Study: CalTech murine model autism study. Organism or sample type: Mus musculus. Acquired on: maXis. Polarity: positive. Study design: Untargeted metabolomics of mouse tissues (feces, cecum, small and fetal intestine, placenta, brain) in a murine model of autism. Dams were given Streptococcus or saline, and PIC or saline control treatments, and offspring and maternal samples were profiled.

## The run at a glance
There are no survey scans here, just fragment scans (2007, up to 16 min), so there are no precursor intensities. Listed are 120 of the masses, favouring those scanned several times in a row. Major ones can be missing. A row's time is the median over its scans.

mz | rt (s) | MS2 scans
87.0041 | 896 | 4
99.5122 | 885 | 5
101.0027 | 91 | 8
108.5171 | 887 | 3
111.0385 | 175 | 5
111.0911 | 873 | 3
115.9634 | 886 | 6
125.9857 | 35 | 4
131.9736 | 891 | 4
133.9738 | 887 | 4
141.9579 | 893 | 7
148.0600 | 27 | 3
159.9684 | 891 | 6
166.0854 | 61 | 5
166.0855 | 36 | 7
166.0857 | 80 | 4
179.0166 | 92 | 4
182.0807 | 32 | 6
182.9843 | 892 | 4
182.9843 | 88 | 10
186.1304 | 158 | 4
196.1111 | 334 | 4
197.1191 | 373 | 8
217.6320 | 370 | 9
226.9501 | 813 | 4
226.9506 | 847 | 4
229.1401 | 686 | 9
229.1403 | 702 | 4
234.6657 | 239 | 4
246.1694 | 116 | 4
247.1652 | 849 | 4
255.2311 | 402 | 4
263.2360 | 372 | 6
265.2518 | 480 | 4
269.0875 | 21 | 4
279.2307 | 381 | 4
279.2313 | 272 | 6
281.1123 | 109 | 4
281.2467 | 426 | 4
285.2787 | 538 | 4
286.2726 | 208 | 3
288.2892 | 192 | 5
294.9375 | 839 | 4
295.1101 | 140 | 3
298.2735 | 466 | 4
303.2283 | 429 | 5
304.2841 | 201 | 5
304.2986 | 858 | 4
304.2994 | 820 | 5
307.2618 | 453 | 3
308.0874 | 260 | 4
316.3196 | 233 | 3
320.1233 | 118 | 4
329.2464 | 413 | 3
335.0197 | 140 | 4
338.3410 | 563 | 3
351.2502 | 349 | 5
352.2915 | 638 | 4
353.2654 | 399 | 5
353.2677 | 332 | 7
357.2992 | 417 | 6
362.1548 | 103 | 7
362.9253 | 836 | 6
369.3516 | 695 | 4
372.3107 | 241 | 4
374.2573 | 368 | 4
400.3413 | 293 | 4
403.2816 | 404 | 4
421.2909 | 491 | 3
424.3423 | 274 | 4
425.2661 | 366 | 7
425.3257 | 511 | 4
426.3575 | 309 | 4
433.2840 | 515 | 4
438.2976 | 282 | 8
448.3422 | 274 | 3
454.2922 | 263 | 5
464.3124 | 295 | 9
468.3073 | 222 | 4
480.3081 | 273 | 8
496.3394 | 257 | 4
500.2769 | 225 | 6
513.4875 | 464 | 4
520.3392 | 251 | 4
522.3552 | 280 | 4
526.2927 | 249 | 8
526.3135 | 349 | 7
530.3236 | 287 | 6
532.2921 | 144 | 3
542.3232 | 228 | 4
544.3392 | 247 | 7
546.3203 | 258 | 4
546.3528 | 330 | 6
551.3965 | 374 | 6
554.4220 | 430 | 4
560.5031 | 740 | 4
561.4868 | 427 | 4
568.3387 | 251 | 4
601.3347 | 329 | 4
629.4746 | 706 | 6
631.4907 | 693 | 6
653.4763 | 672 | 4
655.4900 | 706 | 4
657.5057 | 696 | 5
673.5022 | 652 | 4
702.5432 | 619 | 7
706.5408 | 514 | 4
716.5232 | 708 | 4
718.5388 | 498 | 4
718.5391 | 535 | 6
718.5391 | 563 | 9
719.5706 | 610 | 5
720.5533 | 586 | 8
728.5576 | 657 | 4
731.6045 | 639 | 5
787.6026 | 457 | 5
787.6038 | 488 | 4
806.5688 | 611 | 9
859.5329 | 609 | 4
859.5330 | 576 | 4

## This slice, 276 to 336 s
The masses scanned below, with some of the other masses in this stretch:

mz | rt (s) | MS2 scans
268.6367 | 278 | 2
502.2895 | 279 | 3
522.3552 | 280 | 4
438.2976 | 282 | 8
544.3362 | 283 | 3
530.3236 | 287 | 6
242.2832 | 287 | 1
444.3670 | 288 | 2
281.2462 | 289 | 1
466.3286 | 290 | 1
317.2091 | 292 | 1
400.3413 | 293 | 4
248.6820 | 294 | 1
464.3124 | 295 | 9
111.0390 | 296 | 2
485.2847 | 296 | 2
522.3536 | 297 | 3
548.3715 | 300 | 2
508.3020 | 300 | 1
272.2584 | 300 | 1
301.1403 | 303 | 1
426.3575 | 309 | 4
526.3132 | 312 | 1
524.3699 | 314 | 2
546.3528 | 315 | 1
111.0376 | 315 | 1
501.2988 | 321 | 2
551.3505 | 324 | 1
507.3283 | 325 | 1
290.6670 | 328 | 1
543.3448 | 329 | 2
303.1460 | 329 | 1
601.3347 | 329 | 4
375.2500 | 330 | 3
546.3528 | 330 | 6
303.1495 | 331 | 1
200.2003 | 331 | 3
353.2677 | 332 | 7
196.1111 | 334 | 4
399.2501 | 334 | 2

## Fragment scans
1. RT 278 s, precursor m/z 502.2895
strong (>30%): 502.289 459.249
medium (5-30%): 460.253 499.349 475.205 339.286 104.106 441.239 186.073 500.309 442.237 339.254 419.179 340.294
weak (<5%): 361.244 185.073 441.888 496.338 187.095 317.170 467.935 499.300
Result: Likely the lipid LPE 18:1 (C23H46NO7P, [M+Na]+). (p = 0.75).
Peak formulas, by exact mass: 502.289: precursor; 459.249: C21H41NaO7P+ loss of C2H5N; 441.239: C21H39NaO6P+ loss of C2H7NO; 339.286: C19H40NaO3+ loss of C4H6NO4P; 339.254: C20H35O4+; 317.170: C12H30O7P+ loss of C11H16NNa; 186.073: C6H13NNaO4+; 104.106: C5H14NO+

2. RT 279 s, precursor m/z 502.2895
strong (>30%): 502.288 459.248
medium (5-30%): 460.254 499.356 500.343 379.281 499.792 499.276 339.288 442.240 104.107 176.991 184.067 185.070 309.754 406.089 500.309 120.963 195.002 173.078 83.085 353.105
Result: Tentatively the lipid LPE 18:1 (C23H46NO7P, [M+Na]+).

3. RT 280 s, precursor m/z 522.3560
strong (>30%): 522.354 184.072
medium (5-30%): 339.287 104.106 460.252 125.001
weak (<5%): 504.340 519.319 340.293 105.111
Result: LPC 18:1, C26H52NO7P, [M+H]+; lysophosphatidylcholine by its class-specific fragments.
Peak formulas, by exact mass: 522.354: precursor; 504.340: C26H51NO6P+ loss of H2O; 339.287: C21H39O3+ loss of C5H14NO4P; 184.072: C5H15NO4P+; 125.001: C2H6O4P+; 104.106: C5H14NO+

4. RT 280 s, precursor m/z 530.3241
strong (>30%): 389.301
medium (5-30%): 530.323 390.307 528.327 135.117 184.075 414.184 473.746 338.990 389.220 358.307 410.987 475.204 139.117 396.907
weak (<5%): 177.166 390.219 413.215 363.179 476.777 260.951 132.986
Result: The ion is C27H49NO7P+.

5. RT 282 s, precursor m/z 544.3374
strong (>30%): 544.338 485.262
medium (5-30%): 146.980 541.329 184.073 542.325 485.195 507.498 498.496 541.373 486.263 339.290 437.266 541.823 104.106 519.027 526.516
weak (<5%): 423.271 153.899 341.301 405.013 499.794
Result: Comes out with scan 3, and together they fit one molecule, C26H52NO7P, as [M+H]+ there and [M+Na]+ here. That would make the ion C26H52NNaO7P+.

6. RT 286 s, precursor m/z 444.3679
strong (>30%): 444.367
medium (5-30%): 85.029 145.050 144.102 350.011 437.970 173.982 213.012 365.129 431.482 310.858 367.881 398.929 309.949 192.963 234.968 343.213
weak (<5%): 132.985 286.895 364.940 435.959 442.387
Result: Fragments are those of a acylcarnitine. Mass fits CAR 18:0;O, C25H49NO5, as [M+H]+.
Peak formulas, by exact mass: 444.367: precursor; 145.050: C6H9O4+; 144.102: C7H14NO2+; 85.029: C4H5O2+

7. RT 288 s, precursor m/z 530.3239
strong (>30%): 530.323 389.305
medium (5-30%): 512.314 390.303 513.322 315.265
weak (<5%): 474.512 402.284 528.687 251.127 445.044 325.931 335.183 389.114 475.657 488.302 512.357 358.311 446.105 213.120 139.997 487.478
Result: Lipid: LPE 22:4 (C27H48NO7P, [M+H]+).
Peak formulas, by exact mass: 530.323: precursor; 512.314: C27H47NO6P+ loss of H2O; 389.305: C25H41O3+ loss of C2H8NO4P; 358.311: C24H40NO+ loss of C3H9O6P; 315.265: C22H35O+; 251.127: C14H19O4+

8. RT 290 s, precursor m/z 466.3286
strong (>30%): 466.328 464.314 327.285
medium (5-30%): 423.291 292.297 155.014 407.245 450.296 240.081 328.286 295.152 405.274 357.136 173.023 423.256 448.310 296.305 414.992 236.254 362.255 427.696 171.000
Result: The ion is C23H49NO6P+. This scan alone may not settle the call.

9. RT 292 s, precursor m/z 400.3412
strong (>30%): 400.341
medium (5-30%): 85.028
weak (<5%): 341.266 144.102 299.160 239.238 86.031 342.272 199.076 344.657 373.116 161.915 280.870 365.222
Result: [M+H]+ of CAR 16:0, C23H45NO4 (rule-based lipid annotation).
Peak formulas, by exact mass: 400.341: precursor; 341.266: C20H37O4+ loss of C3H9N; 239.238: C16H31O+ loss of C7H15NO3; 144.102: C7H14NO2+; 85.028: C4H5O2+

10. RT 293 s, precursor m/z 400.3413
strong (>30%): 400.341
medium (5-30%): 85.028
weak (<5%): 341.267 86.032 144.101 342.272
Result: [M+H]+ of CAR 16:0, C23H45NO4 (rule-based lipid annotation).
Peak formulas, by exact mass: 400.341: precursor; 341.267: C20H37O4+ loss of C3H9N; 144.101: C7H14NO2+; 85.028: C4H5O2+

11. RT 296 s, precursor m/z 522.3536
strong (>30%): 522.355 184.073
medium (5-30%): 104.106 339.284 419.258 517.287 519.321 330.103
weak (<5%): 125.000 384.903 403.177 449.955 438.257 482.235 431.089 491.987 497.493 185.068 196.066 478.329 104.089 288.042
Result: Level 3: LPC 18:1 | C26H52NO7P | [M+H]+.
Peak formulas, by exact mass: 522.355: precursor; 478.329: C24H49NO6P+ loss of C2H4O; 438.257: C20H41NO7P+ loss of C6H12; 184.073: C5H15NO4P+; 125.000: C2H6O4P+; 104.106: C5H14NO+

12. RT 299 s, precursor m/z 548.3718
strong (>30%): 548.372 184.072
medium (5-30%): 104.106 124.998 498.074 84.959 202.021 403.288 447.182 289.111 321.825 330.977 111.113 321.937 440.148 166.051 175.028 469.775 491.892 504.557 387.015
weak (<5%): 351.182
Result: [M+H]+ of LPC 20:2, C28H54NO7P (rule-based lipid annotation).
Peak formulas, by exact mass: 548.372: precursor; 184.072: C5H15NO4P+; 104.106: C5H14NO+

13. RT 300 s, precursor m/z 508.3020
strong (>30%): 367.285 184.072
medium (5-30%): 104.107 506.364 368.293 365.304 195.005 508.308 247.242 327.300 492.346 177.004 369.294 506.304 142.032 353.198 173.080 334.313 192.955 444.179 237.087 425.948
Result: Tentative composition C24H47NO8P+. (p = 0.83). Class: Glycerophospholipids.
Peak formulas, by exact mass: 508.308: precursor; 368.293: C18H43NO4P+ loss of C6H4O4; 367.285: C22H39O4+ loss of C2H8NO4P; 365.304: C23H41O3+ loss of CH6NO5P; 247.242: C18H31+; 237.087: C9H18O5P+; 195.005: C5H8O6P+; 184.072: C5H15NO4P+; 173.080: C8H13O4+; 104.107: C5H14NO+

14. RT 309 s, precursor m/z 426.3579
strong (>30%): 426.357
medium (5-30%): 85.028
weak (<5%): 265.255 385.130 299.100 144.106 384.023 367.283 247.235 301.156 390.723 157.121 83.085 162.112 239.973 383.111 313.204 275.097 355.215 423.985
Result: The ion is C25H48NO4+. (p = 0.98). Class: Fatty Acyls.
Peak formulas, by exact mass: 426.357: precursor; 367.283: C22H39O4+ loss of C3H9N; 162.112: C7H16NO3+; 157.121: C9H17O2+; 85.028: C4H5O2+; 83.085: C6H11+

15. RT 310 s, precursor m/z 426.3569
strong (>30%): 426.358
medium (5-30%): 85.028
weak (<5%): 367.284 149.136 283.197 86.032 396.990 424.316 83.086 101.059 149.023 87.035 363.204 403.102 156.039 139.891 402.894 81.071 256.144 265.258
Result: The ion is C25H48NO4+. (p = 0.99). Class: Fatty Acyls.
Peak formulas, by exact mass: 426.358: precursor; 367.284: C22H39O4+ loss of C3H9N; 101.059: C5H9O2+; 85.028: C4H5O2+; 83.086: C6H11+; 81.071: C6H9+

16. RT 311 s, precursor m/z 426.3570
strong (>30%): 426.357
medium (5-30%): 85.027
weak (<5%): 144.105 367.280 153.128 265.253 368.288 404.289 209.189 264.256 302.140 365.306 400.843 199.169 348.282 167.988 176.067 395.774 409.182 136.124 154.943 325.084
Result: The ion is C25H48NO4+. (p = 0.98).
Peak formulas, by exact mass: 426.357: precursor; 365.306: C23H41O3+ loss of C2H7NO; 265.253: C18H33O+ loss of C7H15NO3; 209.189: C14H25O+; 199.169: C12H23O2+; 153.128: C10H17O+; 85.027: C4H5O2+

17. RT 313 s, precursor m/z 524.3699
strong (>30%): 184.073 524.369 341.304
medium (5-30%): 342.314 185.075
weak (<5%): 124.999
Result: lysophosphatidylcholine; LPC 18:0; C26H54NO7P; [M+H]+. Branching and the place of the chain on the backbone are not determined.
Peak formulas, by exact mass: 524.369: precursor; 342.314: C24H40N+; 341.304: C21H41O3+ loss of C5H14NO4P; 184.073: C5H15NO4P+; 124.999: C2H6O4P+

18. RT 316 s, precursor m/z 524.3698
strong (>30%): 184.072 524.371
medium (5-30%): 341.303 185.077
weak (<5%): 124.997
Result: The ion is C26H55NO7P+. (p = 1.00). Class: Glycerophospholipids.
Peak formulas, by exact mass: 524.371: precursor; 341.303: C21H41O3+ loss of C5H14NO4P; 184.072: C5H15NO4P+

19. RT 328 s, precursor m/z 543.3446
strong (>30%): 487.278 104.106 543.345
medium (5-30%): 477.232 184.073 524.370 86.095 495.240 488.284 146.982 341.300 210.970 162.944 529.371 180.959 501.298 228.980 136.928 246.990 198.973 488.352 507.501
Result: Low-mass fragments fit 104.106 C5H14NO+, 86.095 C5H12N+.

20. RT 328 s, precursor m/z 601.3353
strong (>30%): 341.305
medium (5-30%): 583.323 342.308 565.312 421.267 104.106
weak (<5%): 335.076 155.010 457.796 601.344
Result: Lipid LPI 18:0 (C27H53O12P, [M+H]+); chains and positions are not fixed. (p = 0.90).
Peak formulas, by exact mass: 583.323: C27H52O11P+ loss of H2O; 565.312: C27H50O10P+ loss of 2 H2O; 421.267: C21H42O6P+ loss of C6H12O6; 341.305: C21H41O3+; 335.076: C9H20O11P+; 155.010: C3H8O5P+

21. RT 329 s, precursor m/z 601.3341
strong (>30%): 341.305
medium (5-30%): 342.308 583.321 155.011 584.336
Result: Lipid LPI 18:0 (C27H53O12P, [M+H]+); chains and positions are not fixed. (p = 0.92).
Peak formulas, by exact mass: 583.321: C27H52O11P+ loss of H2O; 341.305: C21H41O3+; 155.011: C3H8O5P+

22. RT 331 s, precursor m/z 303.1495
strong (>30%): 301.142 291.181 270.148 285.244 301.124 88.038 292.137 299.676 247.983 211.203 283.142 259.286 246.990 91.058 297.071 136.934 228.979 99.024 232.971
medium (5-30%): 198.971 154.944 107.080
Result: Losses from the precursor: HF to 283.142. Low-mass fragments fit 107.080 C3H11N2O2+, 88.038 C3H6NO2+.

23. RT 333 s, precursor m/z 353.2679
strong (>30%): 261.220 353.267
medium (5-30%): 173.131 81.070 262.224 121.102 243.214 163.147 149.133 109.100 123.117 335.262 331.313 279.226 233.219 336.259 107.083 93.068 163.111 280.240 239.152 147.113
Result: Likely formula C21H36O4 ([M+H]+, ion C21H37O4+). (p = 0.94). Class: Fatty Acyls.
Peak formulas, by exact mass: 353.267: precursor; 261.220: C18H29O+ loss of C3H8O3; 173.131: C13H17+; 163.147: C12H19+ loss of C9H18O4; 163.111: C11H15O+ loss of C10H22O3; 149.133: C11H17+; 123.117: C9H15+; 109.100: C8H13+; 81.070: C6H9+

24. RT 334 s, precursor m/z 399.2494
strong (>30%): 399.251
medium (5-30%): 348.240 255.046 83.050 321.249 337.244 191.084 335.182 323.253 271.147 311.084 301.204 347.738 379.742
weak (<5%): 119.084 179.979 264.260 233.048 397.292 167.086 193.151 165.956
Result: Tentative composition C23H36NaO4+. Another ion of the same compound would help confirm this.

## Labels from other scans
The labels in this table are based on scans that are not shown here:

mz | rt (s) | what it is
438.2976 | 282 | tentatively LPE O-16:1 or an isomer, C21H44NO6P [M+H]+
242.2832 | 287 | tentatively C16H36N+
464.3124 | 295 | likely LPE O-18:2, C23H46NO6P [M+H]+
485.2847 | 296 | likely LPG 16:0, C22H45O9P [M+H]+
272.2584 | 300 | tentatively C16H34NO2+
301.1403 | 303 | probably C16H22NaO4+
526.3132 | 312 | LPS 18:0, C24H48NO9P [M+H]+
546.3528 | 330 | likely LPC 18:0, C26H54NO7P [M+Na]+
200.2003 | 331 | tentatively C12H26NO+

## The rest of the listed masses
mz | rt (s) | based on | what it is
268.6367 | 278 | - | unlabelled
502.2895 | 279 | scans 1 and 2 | likely LPE 18:1, C23H46NO7P [M+Na]+
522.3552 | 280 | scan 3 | LPC 18:1, C26H52NO7P [M+H]+
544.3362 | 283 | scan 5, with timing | probably [M+Na]+ of the molecule that gives 522.3552 (LPC 18:1)
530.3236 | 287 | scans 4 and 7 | LPE 22:4, C27H48NO7P [M+H]+
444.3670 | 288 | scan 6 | CAR 18:0;O, C25H49NO5 [M+H]+
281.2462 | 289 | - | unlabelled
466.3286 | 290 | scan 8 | probably C23H49NO6P+
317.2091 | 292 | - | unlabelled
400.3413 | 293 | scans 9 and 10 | CAR 16:0, C23H45NO4 [M+H]+
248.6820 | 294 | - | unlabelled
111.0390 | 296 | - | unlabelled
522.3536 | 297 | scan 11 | LPC 18:1, C26H52NO7P [M+H]+
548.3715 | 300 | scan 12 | LPC 20:2, C28H54NO7P [M+H]+
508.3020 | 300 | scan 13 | tentatively C24H47NO8P+
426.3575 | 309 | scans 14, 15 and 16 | C25H48NO4+
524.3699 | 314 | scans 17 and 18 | LPC 18:0, C26H54NO7P [M+H]+
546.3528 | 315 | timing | probably [M+Na]+ of the molecule that gives 524.3699 (LPC 18:0)
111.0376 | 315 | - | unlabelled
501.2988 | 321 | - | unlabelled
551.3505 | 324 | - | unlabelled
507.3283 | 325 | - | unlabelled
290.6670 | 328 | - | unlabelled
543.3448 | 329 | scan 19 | unlabelled
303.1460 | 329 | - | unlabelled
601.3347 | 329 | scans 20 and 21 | LPI 18:0, C27H53O12P [M+H]+
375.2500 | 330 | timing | probably [M+Na]+ of the molecule that gives 353.2677 (C21H36O4)
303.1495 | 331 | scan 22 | unlabelled
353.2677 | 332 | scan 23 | probably C21H36O4 [M+H]+
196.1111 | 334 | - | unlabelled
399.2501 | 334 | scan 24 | tentatively C23H36NaO4+

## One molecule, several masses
- At 280 s, 2 masses probably come from one molecule, LPC 18:1 (C26H52NO7P): 522.3552 [M+H]+ and 544.3362 [M+Na]+.
- At 314 s, 2 masses probably come from one molecule, LPC 18:0 (C26H54NO7P): 524.3699 [M+H]+ and 546.3528 [M+Na]+.
- At 332 s, 2 masses probably come from one molecule, C21H36O4: 353.2677 [M+H]+ and 375.2500 [M+Na]+.